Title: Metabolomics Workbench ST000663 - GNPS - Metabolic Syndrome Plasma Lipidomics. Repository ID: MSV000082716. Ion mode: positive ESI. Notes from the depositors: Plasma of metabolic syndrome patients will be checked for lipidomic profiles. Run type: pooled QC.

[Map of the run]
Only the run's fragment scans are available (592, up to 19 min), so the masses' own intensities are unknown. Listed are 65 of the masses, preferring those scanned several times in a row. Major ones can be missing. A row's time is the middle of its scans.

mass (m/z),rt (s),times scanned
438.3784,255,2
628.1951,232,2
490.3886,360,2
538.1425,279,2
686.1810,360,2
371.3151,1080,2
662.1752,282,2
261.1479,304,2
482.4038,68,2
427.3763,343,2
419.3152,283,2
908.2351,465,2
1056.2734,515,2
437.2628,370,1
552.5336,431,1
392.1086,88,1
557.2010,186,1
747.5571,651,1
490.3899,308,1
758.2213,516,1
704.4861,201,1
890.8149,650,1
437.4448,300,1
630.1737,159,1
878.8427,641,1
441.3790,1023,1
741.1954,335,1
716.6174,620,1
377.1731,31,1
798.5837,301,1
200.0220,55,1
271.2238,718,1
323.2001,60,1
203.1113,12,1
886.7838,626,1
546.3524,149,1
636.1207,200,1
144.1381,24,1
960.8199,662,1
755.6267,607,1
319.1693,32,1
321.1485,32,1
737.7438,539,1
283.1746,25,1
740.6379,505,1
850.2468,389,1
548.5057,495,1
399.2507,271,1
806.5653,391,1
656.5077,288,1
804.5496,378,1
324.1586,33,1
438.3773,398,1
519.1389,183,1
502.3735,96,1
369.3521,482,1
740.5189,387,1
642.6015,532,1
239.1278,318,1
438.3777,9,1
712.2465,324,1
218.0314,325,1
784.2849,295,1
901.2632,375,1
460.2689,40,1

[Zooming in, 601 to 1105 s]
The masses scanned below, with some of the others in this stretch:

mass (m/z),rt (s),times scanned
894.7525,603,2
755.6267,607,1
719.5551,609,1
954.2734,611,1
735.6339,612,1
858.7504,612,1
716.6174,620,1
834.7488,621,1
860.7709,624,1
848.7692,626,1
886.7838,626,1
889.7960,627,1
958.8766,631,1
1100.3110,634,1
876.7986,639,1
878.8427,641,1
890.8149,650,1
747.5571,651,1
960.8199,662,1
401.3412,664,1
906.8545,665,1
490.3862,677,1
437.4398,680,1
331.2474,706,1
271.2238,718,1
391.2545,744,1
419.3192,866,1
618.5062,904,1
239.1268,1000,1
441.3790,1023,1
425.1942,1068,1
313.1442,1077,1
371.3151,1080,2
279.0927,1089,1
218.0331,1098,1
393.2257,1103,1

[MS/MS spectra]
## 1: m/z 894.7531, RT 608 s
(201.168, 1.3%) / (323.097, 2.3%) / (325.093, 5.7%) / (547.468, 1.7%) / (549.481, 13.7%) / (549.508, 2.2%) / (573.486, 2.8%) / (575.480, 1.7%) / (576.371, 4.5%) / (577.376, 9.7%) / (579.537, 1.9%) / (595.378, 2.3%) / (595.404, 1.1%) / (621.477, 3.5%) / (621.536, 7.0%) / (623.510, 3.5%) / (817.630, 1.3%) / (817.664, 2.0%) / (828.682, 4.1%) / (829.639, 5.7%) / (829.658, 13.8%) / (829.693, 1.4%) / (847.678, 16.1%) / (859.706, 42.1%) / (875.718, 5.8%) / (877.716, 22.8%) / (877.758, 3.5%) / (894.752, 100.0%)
Ion formula probably C57H100NO6+.

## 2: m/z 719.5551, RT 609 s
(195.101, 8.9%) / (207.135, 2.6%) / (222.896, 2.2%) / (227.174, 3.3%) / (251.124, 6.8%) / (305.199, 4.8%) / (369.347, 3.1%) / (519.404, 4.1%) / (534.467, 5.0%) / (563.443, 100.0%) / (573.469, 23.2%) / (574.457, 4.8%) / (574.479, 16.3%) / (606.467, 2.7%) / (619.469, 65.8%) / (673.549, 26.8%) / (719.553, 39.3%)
Mass differences fit CH2O2 to 673.549. Tentative formulas, best first: C42H75N2O7+, score 0.58. If right, neutral C42H74N2O7, [M+H]+. If C42H75N2O7+: fragment formulas: 673.549 C41H73N2O5+, 573.469 C33H65O7+, 563.443 C33H59N2O5+, 519.404 C32H55O5+, 305.199 C21H25N2+, 251.124 C9H19N2O6+, 195.101 C11H15O3+.

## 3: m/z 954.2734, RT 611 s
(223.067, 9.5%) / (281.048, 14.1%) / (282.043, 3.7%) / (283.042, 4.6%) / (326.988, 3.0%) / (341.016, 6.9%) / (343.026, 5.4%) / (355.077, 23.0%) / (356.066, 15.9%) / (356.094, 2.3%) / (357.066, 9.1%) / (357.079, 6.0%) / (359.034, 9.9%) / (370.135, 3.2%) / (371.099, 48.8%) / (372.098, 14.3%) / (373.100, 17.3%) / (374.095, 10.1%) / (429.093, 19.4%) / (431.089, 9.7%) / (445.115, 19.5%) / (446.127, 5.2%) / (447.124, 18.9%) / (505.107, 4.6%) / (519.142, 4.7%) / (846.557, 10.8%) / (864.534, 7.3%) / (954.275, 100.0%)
Reads as siloxane background ion. This scan alone may not settle the call.

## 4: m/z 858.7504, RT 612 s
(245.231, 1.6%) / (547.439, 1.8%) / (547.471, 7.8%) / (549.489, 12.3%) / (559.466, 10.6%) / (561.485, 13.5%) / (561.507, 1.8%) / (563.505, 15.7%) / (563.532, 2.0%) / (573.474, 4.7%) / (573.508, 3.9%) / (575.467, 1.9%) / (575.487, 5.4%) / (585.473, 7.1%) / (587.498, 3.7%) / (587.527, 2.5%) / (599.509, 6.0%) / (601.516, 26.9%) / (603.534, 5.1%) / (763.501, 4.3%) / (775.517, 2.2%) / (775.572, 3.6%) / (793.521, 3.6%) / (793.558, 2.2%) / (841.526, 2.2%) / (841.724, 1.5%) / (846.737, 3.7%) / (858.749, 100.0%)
Ion formula C54H100NO6+; adduct and structure open. Likely class: Glycerolipids.
Assigned peaks: 547.471 C35H63O4+; 549.489 C35H65O4+; 561.485 C36H65O4+; 561.507 C33H69O6+; 563.505 C36H67O4+; 573.474 C36H63NO4+•; 573.508 C34H69O6+; 575.467 C36H63O5+; 575.487 C36H65NO4+•; 585.473 C37H63NO4+•; 601.516 C39H69O4+; 603.534 C39H71O4+; 841.724 C54H97O6+; 858.749 C54H100NO6+ (precursor)

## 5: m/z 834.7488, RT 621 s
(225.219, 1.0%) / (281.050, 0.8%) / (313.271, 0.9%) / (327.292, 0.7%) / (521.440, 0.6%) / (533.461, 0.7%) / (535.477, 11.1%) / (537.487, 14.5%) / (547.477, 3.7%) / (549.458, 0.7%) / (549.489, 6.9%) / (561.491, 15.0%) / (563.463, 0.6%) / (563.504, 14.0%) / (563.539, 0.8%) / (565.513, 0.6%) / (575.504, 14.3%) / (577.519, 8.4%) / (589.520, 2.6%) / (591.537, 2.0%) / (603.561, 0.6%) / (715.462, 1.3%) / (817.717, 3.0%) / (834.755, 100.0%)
Ion formula C52H100NO6+; adduct and structure open. Likely class: Glycerolipids.
Assigned peaks: 537.487 C34H65O4+; 549.489 C35H65O4+; 563.504 C36H67O4+; 563.539 C37H71O3+; 575.504 C37H67O4+; 577.519 C37H69O4+; 589.520 C38H69O4+; 591.537 C38H71O4+; 834.755 C52H100NO6+ (precursor)

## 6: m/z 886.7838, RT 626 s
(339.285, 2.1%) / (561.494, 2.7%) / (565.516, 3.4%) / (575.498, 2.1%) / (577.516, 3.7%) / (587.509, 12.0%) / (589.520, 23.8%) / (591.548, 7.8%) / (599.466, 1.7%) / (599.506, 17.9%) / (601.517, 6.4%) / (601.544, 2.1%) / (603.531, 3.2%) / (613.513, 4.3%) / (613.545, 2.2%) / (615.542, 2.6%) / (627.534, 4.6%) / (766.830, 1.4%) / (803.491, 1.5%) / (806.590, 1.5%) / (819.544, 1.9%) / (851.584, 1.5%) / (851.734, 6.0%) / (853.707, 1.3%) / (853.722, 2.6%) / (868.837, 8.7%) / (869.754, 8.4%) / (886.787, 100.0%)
Ion formula C56H104NO6+; adduct and structure open. Likely class: Glycerolipids.
Assigned peaks: 565.516 C36H69O4+; 577.516 C37H69O4+; 589.520 C38H69O4+; 599.506 C39H67O4+; 601.517 C39H69O4+; 603.531 C39H71O4+; 627.534 C41H71O4+; 869.754 C56H101O6+; 886.787 C56H104NO6+ (precursor)

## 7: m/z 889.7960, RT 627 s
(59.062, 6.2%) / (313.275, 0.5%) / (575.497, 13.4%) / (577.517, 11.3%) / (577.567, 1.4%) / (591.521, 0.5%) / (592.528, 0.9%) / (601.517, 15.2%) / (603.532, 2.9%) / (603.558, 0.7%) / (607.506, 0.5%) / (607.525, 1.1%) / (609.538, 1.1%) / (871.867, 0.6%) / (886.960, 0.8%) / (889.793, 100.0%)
Ion formula C55H105N2O6+; adduct and structure open. This ion alone may not settle the call.
Assigned peaks: 575.497 C32H67N2O6+; 577.567 C37H73N2O2+; 592.528 C37H70NO4+; 889.793 C55H105N2O6+ (precursor)

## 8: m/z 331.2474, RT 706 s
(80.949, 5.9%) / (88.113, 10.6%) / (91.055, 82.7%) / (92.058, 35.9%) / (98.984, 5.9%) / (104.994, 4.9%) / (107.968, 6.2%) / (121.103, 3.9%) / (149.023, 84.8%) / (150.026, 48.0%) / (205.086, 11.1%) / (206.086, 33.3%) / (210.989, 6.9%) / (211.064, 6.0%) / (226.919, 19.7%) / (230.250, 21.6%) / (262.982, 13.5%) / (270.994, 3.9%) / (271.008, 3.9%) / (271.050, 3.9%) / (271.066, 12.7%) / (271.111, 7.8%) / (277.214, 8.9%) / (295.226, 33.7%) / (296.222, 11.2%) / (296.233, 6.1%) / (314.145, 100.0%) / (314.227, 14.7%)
Mass differences fit 2 H2O to 295.226. Small ions: 91.055 C7H7+.

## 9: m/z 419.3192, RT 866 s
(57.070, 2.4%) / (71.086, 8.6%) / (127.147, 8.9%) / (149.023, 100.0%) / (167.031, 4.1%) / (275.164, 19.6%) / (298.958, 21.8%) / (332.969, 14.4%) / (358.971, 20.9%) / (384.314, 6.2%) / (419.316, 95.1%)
Small ions: 127.147 C9H19+, 71.086 C5H11+.

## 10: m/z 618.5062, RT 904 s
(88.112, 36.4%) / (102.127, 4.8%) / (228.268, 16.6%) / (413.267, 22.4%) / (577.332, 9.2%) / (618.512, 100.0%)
Small ions: 102.127 C6H16N+, 88.112 C5H14N+. Tentative formulas, best first: C38H68NO5+, score 0.22.

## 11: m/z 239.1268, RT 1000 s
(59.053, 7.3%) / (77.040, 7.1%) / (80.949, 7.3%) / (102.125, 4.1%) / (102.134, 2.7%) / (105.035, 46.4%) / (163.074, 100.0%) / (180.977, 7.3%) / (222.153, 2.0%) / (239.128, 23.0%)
Ion formula probably C13H19O4+. This spectrum alone may not be enough to confirm it.
Assigned peaks: 163.074 C10H11O2+; 239.128 C13H19O4+ (precursor)

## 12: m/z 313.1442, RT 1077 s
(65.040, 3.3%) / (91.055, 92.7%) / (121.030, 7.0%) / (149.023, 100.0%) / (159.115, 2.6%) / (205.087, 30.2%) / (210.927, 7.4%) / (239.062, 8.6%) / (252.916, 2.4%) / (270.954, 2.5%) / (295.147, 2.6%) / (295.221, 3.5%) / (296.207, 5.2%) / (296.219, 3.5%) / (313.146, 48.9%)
[M+H]+ of C19H20O4; probably Benzyl butyl phthalate, CCCCOC(=O)c1ccccc1C(=O)OCc1ccccc1 or a near isomer. Likely class: Benzene and substituted derivatives. This scan alone may not settle the call.
Assigned peaks: 91.055 C7H7+; 149.023 C8H5O3+; 205.087 C12H13O3+; 313.146 C19H21O4+ (precursor)

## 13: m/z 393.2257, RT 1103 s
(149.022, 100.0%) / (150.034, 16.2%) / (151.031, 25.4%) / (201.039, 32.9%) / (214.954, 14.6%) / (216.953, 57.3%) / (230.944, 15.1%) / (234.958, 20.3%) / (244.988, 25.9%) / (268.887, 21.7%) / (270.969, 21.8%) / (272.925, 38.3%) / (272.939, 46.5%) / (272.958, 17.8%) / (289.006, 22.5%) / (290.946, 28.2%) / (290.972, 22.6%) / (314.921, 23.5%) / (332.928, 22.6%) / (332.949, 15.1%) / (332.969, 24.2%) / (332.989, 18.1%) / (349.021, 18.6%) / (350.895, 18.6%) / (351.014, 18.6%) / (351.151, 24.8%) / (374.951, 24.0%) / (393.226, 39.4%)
Ion formula probably C22H33O6+. This scan alone may not settle the call. Some main peaks are unassigned, so the spectrum may be mixed.

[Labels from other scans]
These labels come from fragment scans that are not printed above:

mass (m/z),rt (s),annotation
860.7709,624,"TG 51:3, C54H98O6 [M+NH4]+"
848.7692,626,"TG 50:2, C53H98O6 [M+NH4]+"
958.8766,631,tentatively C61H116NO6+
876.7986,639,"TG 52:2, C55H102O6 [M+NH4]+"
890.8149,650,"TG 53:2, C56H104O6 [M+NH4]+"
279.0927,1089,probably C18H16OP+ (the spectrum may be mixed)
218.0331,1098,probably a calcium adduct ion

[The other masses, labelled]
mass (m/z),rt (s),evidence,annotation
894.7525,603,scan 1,tentatively C57H100NO6+
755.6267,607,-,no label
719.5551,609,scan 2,no label
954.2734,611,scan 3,probably a siloxane background ion
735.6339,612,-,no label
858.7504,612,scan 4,C54H100NO6+
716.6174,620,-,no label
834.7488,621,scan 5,C52H100NO6+
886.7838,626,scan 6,C56H104NO6+
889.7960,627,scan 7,probably C55H105N2O6+
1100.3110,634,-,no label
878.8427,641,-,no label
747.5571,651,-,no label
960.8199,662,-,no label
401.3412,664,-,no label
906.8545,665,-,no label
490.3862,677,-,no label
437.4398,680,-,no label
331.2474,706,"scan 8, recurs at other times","no label (perhaps background, or a peak's tail)"
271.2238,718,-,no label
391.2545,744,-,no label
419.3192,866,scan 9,no label
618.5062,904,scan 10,no label
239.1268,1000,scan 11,tentatively C13H19O4+
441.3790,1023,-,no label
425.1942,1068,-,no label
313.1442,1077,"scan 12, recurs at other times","likely Benzyl butyl phthalate or an isomer, C19H20O4 [M+H]+, usually a lab contaminant (perhaps background, or a peak's tail)"
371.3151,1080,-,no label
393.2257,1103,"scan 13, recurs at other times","tentatively C22H33O6+ (the spectrum may be mixed) (perhaps background, or a peak's tail)"